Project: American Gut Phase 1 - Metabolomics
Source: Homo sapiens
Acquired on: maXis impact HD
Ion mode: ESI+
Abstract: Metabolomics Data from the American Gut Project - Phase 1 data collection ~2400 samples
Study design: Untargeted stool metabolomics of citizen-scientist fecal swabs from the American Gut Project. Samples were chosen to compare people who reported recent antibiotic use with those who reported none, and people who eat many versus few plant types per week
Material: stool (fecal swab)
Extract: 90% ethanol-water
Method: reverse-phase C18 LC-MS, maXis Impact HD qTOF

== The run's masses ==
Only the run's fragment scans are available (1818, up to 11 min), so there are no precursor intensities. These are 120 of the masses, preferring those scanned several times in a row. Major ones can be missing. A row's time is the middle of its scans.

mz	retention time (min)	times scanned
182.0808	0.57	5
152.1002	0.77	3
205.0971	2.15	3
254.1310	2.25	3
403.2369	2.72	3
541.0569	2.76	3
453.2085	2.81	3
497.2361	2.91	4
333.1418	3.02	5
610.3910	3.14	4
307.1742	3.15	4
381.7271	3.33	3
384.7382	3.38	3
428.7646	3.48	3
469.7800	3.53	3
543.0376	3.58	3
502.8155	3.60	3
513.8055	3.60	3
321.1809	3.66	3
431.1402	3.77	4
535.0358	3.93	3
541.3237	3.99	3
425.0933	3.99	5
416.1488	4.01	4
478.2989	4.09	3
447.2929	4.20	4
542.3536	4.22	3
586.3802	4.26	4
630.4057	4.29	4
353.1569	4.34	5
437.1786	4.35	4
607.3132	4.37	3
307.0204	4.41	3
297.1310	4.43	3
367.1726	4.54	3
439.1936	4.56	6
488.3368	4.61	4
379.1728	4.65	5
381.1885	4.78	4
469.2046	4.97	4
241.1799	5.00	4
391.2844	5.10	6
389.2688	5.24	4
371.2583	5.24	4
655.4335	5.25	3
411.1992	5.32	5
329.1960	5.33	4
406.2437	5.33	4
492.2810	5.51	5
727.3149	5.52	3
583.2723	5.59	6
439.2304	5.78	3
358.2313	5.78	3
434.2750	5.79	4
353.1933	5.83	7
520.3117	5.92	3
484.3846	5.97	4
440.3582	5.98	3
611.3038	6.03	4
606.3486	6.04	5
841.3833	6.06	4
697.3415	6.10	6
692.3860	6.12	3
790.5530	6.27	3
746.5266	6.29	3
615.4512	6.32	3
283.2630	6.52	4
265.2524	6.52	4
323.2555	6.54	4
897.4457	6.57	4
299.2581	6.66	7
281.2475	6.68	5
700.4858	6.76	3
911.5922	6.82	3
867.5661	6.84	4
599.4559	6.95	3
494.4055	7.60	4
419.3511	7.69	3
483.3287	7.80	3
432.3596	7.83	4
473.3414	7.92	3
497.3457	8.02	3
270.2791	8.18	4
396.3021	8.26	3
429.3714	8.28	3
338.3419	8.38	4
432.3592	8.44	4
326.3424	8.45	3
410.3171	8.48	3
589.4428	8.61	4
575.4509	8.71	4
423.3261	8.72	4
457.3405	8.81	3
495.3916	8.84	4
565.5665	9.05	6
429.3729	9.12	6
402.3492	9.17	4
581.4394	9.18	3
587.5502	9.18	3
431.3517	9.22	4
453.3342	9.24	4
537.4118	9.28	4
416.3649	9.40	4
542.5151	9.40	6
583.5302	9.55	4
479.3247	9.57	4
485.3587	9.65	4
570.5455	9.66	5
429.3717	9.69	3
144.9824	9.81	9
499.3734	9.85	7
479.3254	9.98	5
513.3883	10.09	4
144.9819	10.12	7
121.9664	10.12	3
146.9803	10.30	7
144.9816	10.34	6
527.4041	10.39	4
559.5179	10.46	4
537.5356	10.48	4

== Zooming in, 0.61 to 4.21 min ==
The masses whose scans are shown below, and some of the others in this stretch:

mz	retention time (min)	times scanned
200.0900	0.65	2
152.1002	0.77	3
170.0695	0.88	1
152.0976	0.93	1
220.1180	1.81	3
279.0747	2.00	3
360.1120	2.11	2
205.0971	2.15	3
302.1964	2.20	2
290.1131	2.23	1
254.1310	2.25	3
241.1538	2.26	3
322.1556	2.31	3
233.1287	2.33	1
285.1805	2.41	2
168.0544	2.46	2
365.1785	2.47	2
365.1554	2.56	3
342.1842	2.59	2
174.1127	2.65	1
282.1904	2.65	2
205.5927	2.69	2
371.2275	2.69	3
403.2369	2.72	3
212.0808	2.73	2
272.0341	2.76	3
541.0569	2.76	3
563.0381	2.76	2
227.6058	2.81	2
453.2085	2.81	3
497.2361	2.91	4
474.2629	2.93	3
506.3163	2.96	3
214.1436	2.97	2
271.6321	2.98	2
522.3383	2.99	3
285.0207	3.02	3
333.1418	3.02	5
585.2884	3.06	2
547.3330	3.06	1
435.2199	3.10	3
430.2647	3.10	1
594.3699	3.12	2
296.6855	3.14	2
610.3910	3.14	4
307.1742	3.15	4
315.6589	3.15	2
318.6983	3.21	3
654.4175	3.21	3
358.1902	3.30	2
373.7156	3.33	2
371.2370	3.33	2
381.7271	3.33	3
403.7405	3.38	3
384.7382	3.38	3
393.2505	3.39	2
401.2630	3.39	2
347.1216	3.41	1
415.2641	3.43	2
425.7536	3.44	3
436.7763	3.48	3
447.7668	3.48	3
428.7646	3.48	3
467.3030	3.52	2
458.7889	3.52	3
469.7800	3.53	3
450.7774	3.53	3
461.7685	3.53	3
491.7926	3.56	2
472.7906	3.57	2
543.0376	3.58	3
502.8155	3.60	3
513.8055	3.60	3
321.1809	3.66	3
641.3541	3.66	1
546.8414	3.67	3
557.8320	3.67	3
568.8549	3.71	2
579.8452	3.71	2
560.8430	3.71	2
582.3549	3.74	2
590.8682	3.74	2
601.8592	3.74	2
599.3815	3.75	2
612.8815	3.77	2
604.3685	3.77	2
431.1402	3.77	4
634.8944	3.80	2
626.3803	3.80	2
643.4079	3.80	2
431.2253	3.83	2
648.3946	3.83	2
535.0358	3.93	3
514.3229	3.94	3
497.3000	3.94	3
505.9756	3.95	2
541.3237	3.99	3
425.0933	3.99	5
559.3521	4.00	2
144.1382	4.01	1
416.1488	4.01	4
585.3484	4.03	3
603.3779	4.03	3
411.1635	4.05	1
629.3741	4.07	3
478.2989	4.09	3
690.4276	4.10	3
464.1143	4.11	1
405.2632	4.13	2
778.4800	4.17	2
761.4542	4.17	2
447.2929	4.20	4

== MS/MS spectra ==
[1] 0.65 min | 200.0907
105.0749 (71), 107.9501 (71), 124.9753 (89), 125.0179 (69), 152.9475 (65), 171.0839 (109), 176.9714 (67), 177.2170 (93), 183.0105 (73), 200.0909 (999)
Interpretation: Best ion formula, uncertain: C9H14NO4+. Another ion of the same compound would help confirm this.

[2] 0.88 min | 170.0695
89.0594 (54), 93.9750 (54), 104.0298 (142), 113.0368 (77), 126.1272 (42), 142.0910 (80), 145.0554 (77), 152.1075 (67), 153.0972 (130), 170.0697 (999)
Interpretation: Fragments with one fitting formula: 89.0594 C4H9O2+. Often a marker: 89.0594 (polyethylene glycol unit); isomers are possible. Formula: undetermined. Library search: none.

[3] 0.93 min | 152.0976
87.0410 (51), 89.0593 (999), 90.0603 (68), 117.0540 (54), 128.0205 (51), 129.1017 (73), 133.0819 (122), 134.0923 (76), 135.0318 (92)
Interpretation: Formula: undetermined. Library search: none.

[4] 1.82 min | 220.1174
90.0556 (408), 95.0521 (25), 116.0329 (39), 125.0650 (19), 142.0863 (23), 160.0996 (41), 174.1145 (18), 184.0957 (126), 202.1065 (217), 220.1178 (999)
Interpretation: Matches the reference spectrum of pantothenic acid. Formula C9H17NO5, ion [M+H]+, structure CC(C)(CO)C(O)C(=O)NCCC(=O)O. Belongs to Organic oxygen compounds > Organooxygen compounds.
Peaks: 90.0556 C3H8NO2+; 142.0863 C7H12NO2+ (loss of C2H6O3); 184.0957 C9H14NO3+ (loss of 2 H2O); 202.1065 C9H16NO4+ (loss of H2O); 220.1178 C9H18NO5+ precursor

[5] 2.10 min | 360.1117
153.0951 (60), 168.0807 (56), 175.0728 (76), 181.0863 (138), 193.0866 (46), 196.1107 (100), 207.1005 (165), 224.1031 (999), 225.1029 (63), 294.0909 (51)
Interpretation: Formula: undetermined. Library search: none.

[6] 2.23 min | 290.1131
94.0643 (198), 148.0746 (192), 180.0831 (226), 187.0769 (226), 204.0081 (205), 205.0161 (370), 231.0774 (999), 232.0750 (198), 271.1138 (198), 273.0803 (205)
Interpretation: Fragments with one fitting formula: 94.0643 C6H8N+. Formula: undetermined. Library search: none.

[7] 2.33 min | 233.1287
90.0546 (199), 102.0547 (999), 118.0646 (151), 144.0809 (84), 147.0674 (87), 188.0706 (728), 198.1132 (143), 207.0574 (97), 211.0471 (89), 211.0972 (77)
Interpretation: Ion C13H17N2O2+, likely [M+H]+ of C13H16N2O2; structure open. Class: Indoles and derivatives.
Peaks: 90.0546 C3H8NO2+; 102.0547 C4H8NO2+; 118.0646 C8H8N+; 144.0809 C10H10N+ (loss of C3H7NO2); 188.0706 C11H10NO2+ (loss of C2H7N)

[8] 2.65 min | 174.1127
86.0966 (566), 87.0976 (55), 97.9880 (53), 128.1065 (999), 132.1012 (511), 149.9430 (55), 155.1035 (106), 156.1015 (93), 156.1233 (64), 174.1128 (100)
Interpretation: [M+H]+ of N-acetyl-l-leucine (C8H15NO3); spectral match. CC(O)=NC(CC(C)C)C(=O)O Ambiguous: N-Acetyl-D-allo-isoleucine (CCC(C)C(NC(C)=O)C(=O)O) fits too. Belongs to Carboxylic acids and derivatives.
Peaks: 86.0966 C5H12N+ (loss of C3H4O3); 128.1065 C7H14NO+ (loss of CH2O2); 132.1012 C6H14NO2+ (loss of C2H2O); 156.1015 C8H14NO2+ (loss of H2O); 174.1128 C8H16NO3+ precursor

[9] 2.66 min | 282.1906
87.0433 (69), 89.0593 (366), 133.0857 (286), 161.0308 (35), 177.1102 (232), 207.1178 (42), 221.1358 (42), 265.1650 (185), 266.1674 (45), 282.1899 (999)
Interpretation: The ion is C12H28NO6+.
Peaks: 87.0433 C4H7O2+; 89.0593 C4H9O2+; 133.0857 C6H13O3+; 265.1650 C12H25O6+ (loss of NH3); 282.1899 C12H28NO6+ precursor

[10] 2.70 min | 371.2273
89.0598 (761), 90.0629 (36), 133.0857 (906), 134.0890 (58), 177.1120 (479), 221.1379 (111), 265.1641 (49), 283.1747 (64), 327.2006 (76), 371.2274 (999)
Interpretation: The ion is C16H35O9+. Class: Organooxygen compounds.
Peaks: 89.0598 C4H9O2+; 133.0857 C6H13O3+; 177.1120 C8H17O4+; 221.1379 C10H21O5+; 265.1641 C12H25O6+; 283.1747 C12H27O7+ (loss of C4H8O2); 327.2006 C14H31O8+ (loss of C2H4O); 371.2274 C16H35O9+ precursor

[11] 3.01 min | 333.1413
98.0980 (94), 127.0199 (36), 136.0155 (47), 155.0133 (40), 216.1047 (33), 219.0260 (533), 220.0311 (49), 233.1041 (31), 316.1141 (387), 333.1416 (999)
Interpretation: [M+H]+ of C15H19F3N2O3. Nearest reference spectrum Flecainide meta-O-dealkylated, O=C(NCC1CCCCN1)c1cc(O)ccc1OCC(F)(F)F; the fit is partial, so an isomer is as likely.
Peaks: 219.0260 C9H6F3O3+; 316.1141 C15H17F3NO3+ (loss of NH3); 333.1416 C15H20F3N2O3+ precursor

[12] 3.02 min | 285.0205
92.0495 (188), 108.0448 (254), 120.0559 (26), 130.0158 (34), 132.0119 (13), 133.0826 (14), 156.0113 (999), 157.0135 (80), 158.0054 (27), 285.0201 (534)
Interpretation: [M+H]+ of C10H9ClN4O2S: Sulfachloropyridazine, Nc1ccc(S(=O)(=O)Nc2ccc(Cl)nn2)cc1. Class: Benzene and substituted derivatives.
Ranked candidates for C10H9ClN4O2S [M+H]+: 91% Sulfachloropyridazine, Nc1ccc(S(=O)(=O)Nc2ccc(Cl)nn2)cc1; 4% Sulfaclozine, Nc1ccc(S(=O)(=O)Nc2cncc(Cl)n2)cc1; 5% other
Peaks: 92.0495 C6H6N+; 108.0448 C6H6NO+; 156.0113 C6H6NO2S+; 285.0201 C10H10ClN4O2S+ precursor

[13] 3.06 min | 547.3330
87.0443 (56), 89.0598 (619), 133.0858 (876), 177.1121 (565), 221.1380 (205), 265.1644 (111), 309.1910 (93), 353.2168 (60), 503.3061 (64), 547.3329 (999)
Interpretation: The ion is C24H51O13+. Class: Organooxygen compounds.
Peaks: 87.0443 C4H7O2+; 89.0598 C4H9O2+; 133.0858 C6H13O3+; 177.1121 C8H17O4+; 221.1380 C10H21O5+; 265.1644 C12H25O6+; 309.1910 C14H29O7+; 353.2168 C16H33O8+; 503.3061 C22H47O12+ (loss of C2H4O); 547.3329 C24H51O13+ precursor

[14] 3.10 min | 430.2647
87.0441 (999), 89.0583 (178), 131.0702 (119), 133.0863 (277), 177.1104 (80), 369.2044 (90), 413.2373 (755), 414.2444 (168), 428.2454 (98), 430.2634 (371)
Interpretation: Ion C18H40NO10+, likely [M+NH4]+ of C18H36O10; structure open.
Ranked candidates for C18H36O10 [M+NH4]+: 20% CC(=O)OCCOCCOCCOCCOCCOCCOCCOCCO (in silico); 80% other
Peaks: 87.0441 C4H7O2+; 131.0702 C6H11O3+; 133.0863 C6H13O3+; 413.2373 C18H37O10+ (loss of NH3); 430.2634 C18H40NO10+ precursor

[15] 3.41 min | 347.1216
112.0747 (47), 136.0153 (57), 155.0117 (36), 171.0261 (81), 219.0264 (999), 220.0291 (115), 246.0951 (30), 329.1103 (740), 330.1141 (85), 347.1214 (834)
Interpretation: [M+H]+ of C15H17F3N2O4; best candidate, uncertain: meta-O-Dealkylated flecainide lactam, O=C1CCCC(CNC(=O)c2cc(O)ccc2OCC(F)(F)F)N1. Class: Benzene and substituted derivatives.
Ranked candidates for C15H17F3N2O4 [M+H]+: 70% meta-O-Dealkylated flecainide lactam, O=C1CCCC(CNC(=O)c2cc(O)ccc2OCC(F)(F)F)N1; 30% other
Peaks: 112.0747 C6H10NO+; 171.0261 C5H6F3O3+; 219.0264 C9H6F3O3+; 329.1103 C15H16F3N2O3+ (loss of H2O); 347.1214 C15H18F3N2O4+ precursor

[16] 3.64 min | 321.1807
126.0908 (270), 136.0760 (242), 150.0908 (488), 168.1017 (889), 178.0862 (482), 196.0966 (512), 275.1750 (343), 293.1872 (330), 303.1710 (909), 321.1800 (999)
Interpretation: The ion is C17H25N2O4+.
Peaks: 126.0908 C7H12NO+; 136.0760 C8H10NO+; 150.0908 C9H12NO+; 168.1017 C9H14NO2+; 178.0862 C10H12NO2+; 196.0966 C10H14NO3+; 275.1750 C16H23N2O2+ (loss of CH2O2); 293.1872 C16H25N2O3+ (loss of CO); 303.1710 C17H23N2O3+ (loss of H2O); 321.1800 C17H25N2O4+ precursor

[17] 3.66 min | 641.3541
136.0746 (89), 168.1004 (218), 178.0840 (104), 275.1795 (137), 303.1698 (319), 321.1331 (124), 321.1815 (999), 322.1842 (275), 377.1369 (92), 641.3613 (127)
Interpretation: The ion is C34H49N4O8+. Another ion of the same compound would help confirm this.
Peaks: 168.1004 C7H12N4O+•; 275.1795 C21H23+; 303.1698 C17H23N2O3+; 321.1815 C17H25N2O4+; 641.3613 C34H49N4O8+ precursor

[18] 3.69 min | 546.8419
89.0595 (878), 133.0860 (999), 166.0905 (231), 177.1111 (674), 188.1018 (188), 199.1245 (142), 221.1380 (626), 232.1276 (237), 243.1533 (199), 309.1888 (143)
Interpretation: Fragments with one fitting formula: 133.0860 C6H13O3+, 89.0595 C4H9O2+. Often a marker: 133.0860 (polyethylene glycol unit), 89.0595 (polyethylene glycol unit); isomers are possible. Formula: undetermined. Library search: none.

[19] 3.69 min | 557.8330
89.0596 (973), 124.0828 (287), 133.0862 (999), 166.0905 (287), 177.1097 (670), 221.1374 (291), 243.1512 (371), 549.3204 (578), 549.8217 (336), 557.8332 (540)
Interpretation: Fragments with one fitting formula: 133.0862 C6H13O3+, 89.0596 C4H9O2+. Often a marker: 133.0862 (polyethylene glycol unit), 89.0596 (polyethylene glycol unit); isomers are possible. Formula: undetermined. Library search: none.

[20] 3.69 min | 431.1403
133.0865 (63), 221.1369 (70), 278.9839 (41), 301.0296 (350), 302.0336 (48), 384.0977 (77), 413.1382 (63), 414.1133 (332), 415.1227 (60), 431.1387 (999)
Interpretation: Precursor loses NH3 to 414.1133. Formula candidates: C16H23N4O10+, score 0.73. Assuming C16H23N4O10+: peaks explained: 414.1133 C16H20N3O10+, 301.0296 C10H9N2O9+, 278.9839 C5H3N4O10+, 133.0865 C6H13O3+. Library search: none.

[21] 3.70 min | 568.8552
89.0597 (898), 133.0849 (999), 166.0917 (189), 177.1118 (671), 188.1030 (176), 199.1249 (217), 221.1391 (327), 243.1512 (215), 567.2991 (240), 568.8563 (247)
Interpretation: Fragments with one fitting formula: 89.0597 C4H9O2+. Often a marker: 89.0597 (polyethylene glycol unit); isomers are possible. Formula: undetermined. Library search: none.

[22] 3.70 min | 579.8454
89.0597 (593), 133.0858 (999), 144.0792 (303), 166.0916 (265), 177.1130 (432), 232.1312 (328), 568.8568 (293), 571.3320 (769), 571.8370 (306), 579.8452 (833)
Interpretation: Fragments with one fitting formula: 133.0858 C6H13O3+, 89.0597 C4H9O2+. Often a marker: 133.0858 (polyethylene glycol unit), 89.0597 (polyethylene glycol unit); isomers are possible. Formula: undetermined. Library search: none.

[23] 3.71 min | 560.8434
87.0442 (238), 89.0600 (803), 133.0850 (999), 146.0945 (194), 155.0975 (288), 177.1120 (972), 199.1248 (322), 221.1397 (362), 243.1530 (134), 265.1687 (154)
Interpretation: Fragments with one fitting formula: 89.0600 C4H9O2+, 87.0442 C4H7O2+. Often a marker: 89.0600 (polyethylene glycol unit); isomers are possible. Formula: undetermined. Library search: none.

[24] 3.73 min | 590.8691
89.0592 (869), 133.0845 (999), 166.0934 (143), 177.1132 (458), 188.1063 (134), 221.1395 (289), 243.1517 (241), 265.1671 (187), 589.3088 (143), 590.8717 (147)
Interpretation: Fragments with one fitting formula: 89.0592 C4H9O2+. Often a marker: 89.0592 (polyethylene glycol unit); isomers are possible. Formula: undetermined. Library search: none.

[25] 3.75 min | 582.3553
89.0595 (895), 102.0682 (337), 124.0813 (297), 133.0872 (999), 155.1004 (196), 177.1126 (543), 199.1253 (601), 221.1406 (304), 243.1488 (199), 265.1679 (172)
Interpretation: Fragments with one fitting formula: 89.0595 C4H9O2+. Often a marker: 89.0595 (polyethylene glycol unit); isomers are possible. Formula: undetermined. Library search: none.

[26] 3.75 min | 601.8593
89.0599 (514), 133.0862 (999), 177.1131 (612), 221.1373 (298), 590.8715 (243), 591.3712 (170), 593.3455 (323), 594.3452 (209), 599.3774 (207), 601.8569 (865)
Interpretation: Fragments with one fitting formula: 133.0862 C6H13O3+, 89.0599 C4H9O2+. Often a marker: 133.0862 (polyethylene glycol unit), 89.0599 (polyethylene glycol unit); isomers are possible. Formula: undetermined. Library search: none.

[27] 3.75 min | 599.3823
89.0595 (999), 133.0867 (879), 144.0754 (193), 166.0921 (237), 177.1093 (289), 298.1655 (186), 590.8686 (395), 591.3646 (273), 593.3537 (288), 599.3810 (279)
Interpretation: Fragments with one fitting formula: 89.0595 C4H9O2+. Often a marker: 89.0595 (polyethylene glycol unit); isomers are possible. Formula: undetermined. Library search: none.

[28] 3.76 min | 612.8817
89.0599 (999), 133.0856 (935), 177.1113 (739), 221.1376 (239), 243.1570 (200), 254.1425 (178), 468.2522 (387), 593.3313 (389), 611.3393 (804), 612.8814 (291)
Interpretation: Fragments with one fitting formula: 89.0599 C4H9O2+. Often a marker: 89.0599 (polyethylene glycol unit); isomers are possible. Formula: undetermined. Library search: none.

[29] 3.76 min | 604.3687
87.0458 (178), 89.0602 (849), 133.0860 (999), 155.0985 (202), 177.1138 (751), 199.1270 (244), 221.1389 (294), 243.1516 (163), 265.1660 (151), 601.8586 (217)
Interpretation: The ion is C30H54NO11+. This scan alone may not settle the call.
Peaks: 89.0602 C4H9O2+; 133.0860 C6H13O3+; 177.1138 C11H15NO+•; 221.1389 C10H21O5+; 265.1660 C15H23NO3+•

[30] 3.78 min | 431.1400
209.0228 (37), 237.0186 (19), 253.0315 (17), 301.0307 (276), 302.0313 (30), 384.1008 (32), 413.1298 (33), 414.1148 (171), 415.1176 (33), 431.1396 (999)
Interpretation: Precursor loses NH3 to 414.1148, H2O to 413.1298. Formula candidates: C23H24N2NaO3S+, score 0.21. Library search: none.

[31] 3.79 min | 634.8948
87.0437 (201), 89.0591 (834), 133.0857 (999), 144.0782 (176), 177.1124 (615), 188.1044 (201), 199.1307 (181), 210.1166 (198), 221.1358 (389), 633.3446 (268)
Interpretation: Fragments with one fitting formula: 89.0591 C4H9O2+, 87.0437 C4H7O2+. Often a marker: 89.0591 (polyethylene glycol unit); isomers are possible. Formula: undetermined. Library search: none.

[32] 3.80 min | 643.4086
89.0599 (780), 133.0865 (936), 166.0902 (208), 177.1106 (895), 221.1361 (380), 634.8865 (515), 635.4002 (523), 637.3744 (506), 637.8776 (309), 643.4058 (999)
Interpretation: Best ion formula, uncertain: C34H59O11+. This scan alone may not settle the call.

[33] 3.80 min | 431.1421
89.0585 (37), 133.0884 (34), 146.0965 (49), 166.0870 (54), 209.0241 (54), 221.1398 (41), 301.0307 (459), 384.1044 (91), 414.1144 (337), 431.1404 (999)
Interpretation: Precursor loses NH3 to 414.1144. Fragments with one fitting formula: 166.0870 C9H12NO2+, 146.0965 C10H12N+. Formula candidates: C19H24N2NaO8+, score 0.39; C25H23N2O3S+, score 0.27; C17H27N4O5S2+, score 0.14. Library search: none.

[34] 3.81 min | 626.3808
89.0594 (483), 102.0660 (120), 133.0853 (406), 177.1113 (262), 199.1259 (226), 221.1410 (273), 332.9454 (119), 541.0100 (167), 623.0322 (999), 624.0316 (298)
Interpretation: Fragments with one fitting formula: 102.0660 C3H8N3O+, 89.0594 C4H9O2+. Often a marker: 89.0594 (polyethylene glycol unit); isomers are possible. Formula: undetermined. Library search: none.

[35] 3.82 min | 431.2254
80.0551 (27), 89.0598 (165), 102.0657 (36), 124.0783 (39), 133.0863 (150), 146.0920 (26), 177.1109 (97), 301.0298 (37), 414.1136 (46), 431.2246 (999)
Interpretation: Fragments with one fitting formula: 146.0920 C5H12N3O2+, 133.0863 C6H13O3+, 102.0657 C3H8N3O+, 89.0598 C4H9O2+. Often a marker: 133.0863 (polyethylene glycol unit), 89.0598 (polyethylene glycol unit); isomers are possible. Formula: undetermined. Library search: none.

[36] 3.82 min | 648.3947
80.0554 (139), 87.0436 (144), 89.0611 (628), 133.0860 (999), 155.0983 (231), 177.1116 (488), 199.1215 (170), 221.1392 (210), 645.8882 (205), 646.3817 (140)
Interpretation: Best ion formula, uncertain: C32H58NO12+. This scan alone may not settle the call.
Peaks: 87.0436 C4H7O2+; 133.0860 C6H13O3+; 177.1116 C8H17O4+; 221.1392 C10H21O5+

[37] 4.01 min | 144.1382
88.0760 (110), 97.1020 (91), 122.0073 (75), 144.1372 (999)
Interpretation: Ion C8H18NO+, likely [M+H]+ of C8H17NO; structure open.
Ranked candidates for C8H17NO [M+H]+: 16% Octanamide, CCCCCCCC(N)=O; 84% other
Peaks: 88.0760 C4H10NO+ (loss of C4H8); 97.1020 C7H13+ (loss of CH5NO); 144.1372 C8H18NO+ precursor

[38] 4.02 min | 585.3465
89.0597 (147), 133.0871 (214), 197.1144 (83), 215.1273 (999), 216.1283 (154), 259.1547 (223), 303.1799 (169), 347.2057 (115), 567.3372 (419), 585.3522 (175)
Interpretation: Ion C27H53O13+, likely [M+H]+ of C27H52O13; structure open.
Ranked candidates for C27H52O13 [M+H]+: 17% O=C(O)CCCCCCCC(=O)OCCOCCOCCOCCOCCOCCOCCOCCOCCO (in silico); 4% O=C(CCCCCCCC(=O)OCCOCCOCCOCCOCCO)OCCOCCOCCOCCO (in silico); 79% other
Peaks: 89.0597 C4H9O2+; 215.1273 C11H19O4+; 259.1547 C13H23O5+; 303.1799 C15H27O6+; 347.2057 C17H31O7+; 567.3372 C27H51O12+ (loss of H2O); 585.3522 C27H53O13+ precursor

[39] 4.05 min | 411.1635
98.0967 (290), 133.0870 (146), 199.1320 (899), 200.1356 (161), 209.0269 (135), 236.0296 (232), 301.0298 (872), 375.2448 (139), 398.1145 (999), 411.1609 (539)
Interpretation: Fragments with one fitting formula: 98.0967 C6H12N+. Formula: undetermined. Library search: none.

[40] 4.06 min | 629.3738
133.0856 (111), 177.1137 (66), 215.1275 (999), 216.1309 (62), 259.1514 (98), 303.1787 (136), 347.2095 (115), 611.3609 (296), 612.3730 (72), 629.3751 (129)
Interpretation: Ion C29H57O14+, likely [M+H]+ of C29H56O14; structure open.
Ranked candidates for C29H56O14 [M+H]+: 20% O=C(O)CCCCCCCC(=O)OCCOCCOCCOCCOCCOCCOCCOCCOCCOCCO (in silico); 80% other
Peaks: 133.0856 C6H13O3+; 215.1275 C11H19O4+; 303.1787 C15H27O6+; 611.3609 C29H55O13+ (loss of H2O); 629.3751 C29H57O14+ precursor

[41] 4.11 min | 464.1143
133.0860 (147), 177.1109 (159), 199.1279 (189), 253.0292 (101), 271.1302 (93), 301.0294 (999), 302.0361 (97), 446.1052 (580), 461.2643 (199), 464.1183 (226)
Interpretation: Precursor loses H2O to 446.1052. Fragments with one fitting formula: 133.0860 C6H13O3+. Formula: undetermined. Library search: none.

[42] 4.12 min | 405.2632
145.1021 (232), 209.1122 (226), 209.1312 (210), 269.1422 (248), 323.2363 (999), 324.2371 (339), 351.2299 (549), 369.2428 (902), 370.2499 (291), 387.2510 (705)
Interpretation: The ion is C24H37O5+. Class: Steroids and steroid derivatives.
Peaks: 209.1312 C16H17+; 323.2363 C23H31O+; 351.2299 C24H31O2+ (loss of 3 H2O); 369.2428 C24H33O3+ (loss of 2 H2O); 370.2499 C24H34O3+•; 387.2510 C24H35O4+ (loss of H2O)

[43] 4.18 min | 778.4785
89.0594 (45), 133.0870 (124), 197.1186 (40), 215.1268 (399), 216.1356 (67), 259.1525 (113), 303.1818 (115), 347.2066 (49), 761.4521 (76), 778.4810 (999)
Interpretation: The ion is C35H72NO17+.
Peaks: 89.0594 C4H9O2+; 215.1268 C11H19O4+; 259.1525 C13H23O5+; 303.1818 C18H25NO3+•; 347.2066 C17H31O7+; 761.4521 C35H69O17+ (loss of NH3); 778.4810 C35H72NO17+ precursor

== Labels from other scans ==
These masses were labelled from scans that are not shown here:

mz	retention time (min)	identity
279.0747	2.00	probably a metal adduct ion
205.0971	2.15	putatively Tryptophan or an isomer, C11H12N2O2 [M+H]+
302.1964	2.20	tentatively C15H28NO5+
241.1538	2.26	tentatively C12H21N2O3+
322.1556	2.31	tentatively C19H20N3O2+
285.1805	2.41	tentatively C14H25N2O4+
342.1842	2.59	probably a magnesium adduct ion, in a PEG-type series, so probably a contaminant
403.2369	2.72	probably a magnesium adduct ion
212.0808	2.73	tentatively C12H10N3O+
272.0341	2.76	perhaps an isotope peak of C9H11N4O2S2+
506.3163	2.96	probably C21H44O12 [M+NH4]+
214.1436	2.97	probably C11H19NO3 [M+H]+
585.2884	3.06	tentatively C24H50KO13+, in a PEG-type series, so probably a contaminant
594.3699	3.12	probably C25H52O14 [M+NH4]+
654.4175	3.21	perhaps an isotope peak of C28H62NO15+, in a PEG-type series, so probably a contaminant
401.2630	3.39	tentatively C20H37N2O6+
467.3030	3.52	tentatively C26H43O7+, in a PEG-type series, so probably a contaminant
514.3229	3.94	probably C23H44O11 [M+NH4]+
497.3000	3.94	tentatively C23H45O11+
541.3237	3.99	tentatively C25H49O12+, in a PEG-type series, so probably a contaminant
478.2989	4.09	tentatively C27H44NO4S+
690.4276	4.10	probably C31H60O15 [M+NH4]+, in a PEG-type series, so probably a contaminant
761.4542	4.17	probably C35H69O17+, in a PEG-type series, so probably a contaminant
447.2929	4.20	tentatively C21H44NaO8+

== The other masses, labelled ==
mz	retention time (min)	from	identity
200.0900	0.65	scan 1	tentatively C9H14NO4+
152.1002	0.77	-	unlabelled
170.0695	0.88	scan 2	unlabelled
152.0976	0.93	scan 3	unlabelled
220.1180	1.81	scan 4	putatively pantothenic acid, C9H17NO5 [M+H]+
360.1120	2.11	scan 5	unlabelled
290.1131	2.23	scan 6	unlabelled
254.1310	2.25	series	probably an ethoxylated polymer, one of a series with steps of C2H4O
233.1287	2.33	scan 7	probably C13H16N2O2 [M+H]+
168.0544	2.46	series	probably an ethoxylated polymer, one of a series with steps of C2H4O
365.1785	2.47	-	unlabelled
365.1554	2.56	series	probably an ethoxylated polymer, one of a series with steps of C2H4O
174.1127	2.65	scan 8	putatively N-acetyl-l-leucine or an isomer, C8H15NO3 [M+H]+
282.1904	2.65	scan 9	C12H28NO6+
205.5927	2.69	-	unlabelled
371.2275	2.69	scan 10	C16H35O9+
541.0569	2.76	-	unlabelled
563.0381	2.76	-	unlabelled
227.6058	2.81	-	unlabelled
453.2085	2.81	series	probably an ethoxylated polymer, one of a series with steps of C2H4O
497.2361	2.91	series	probably an ethoxylated polymer, one of a series with steps of C2H4O
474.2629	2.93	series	probably an ethoxylated polymer, one of a series with steps of C2H4O
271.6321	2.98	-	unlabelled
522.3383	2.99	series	probably an ethoxylated polymer, one of a series with steps of C2H4O
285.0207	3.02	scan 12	Sulfachloropyridazine, C10H9ClN4O2S [M+H]+, often an added standard
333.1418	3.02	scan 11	tentatively Flecainide meta-O-dealkylated or an isomer, C15H19F3N2O3 [M+H]+
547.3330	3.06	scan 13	C24H51O13+
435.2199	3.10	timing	probably [M+Na]+ of the molecule that gives 430.2647 (C18H36O10)
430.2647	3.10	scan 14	probably C18H36O10 [M+NH4]+
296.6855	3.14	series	probably an ethoxylated polymer, one of a series with steps of C2H4O
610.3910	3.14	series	probably an ethoxylated polymer, one of a series with steps of C2H4O
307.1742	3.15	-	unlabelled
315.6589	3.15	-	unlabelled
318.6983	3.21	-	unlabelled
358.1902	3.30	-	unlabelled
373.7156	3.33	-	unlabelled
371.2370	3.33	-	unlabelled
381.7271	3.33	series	probably an ethoxylated polymer, one of a series with steps of C2H4O
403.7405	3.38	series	probably an ethoxylated polymer, one of a series with steps of C2H4O
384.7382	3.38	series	probably an ethoxylated polymer, one of a series with steps of C2H4O
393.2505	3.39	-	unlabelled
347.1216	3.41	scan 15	tentatively meta-O-Dealkylated flecainide lactam, C15H17F3N2O4 [M+H]+
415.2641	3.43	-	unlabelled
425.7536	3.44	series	probably an ethoxylated polymer, one of a series with steps of C2H4O
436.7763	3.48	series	probably an ethoxylated polymer, one of a series with steps of C2H4O
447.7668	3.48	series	probably an ethoxylated polymer, one of a series with steps of C2H4O
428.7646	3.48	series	probably an ethoxylated polymer, one of a series with steps of C2H4O
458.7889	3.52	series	probably an ethoxylated polymer, one of a series with steps of C2H4O
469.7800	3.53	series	probably an ethoxylated polymer, one of a series with steps of C2H4O
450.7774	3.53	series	probably an ethoxylated polymer, one of a series with steps of C2H4O
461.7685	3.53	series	probably an ethoxylated polymer, one of a series with steps of C2H4O
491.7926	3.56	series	probably an ethoxylated polymer, one of a series with steps of C2H4O
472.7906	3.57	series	probably an ethoxylated polymer, one of a series with steps of C2H4O
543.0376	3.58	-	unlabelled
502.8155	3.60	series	probably an ethoxylated polymer, one of a series with steps of C2H4O
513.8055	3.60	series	probably an ethoxylated polymer, one of a series with steps of C2H4O
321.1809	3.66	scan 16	C17H25N2O4+
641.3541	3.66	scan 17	probably C34H49N4O8+
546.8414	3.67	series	probably an ethoxylated polymer, one of a series with steps of C2H4O
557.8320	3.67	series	probably an ethoxylated polymer, one of a series with steps of C2H4O
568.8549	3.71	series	probably an ethoxylated polymer, one of a series with steps of C2H4O
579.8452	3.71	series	probably an ethoxylated polymer, one of a series with steps of C2H4O
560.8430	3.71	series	probably an ethoxylated polymer, one of a series with steps of C2H4O
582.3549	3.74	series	probably an ethoxylated polymer, one of a series with steps of C2H4O
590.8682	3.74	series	probably an ethoxylated polymer, one of a series with steps of C2H4O
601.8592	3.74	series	probably an ethoxylated polymer, one of a series with steps of C2H4O
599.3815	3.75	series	probably an ethoxylated polymer, one of a series with steps of C2H4O
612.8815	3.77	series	probably an ethoxylated polymer, one of a series with steps of C2H4O
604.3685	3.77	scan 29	probably C30H54NO11+, in a PEG-type series, so probably a contaminant
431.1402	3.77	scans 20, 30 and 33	unlabelled
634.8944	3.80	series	probably an ethoxylated polymer, one of a series with steps of C2H4O
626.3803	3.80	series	probably an ethoxylated polymer, one of a series with steps of C2H4O
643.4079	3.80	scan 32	tentatively C34H59O11+, in a PEG-type series, so probably a contaminant
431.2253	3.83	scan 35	unlabelled
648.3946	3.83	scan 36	tentatively C32H58NO12+, in a PEG-type series, so probably a contaminant
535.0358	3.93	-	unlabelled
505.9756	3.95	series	probably an ethoxylated polymer, one of a series with steps of C2H4O
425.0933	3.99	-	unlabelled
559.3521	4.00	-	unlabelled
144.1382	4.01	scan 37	probably C8H17NO [M+H]+
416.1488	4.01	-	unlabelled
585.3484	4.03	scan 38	probably C27H52O13 [M+H]+, in a PEG-type series, so probably a contaminant
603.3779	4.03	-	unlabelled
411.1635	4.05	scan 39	unlabelled
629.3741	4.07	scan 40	probably C29H56O14 [M+H]+, in a PEG-type series, so probably a contaminant
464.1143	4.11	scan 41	unlabelled
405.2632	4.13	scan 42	C24H37O5+
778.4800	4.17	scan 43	C35H72NO17+, in a PEG-type series, so probably a contaminant

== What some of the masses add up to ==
- At 3.10 min, 2 masses probably come from one molecule, C18H36O10: 430.2647 [M+NH4]+ and 435.2199 [M+Na]+.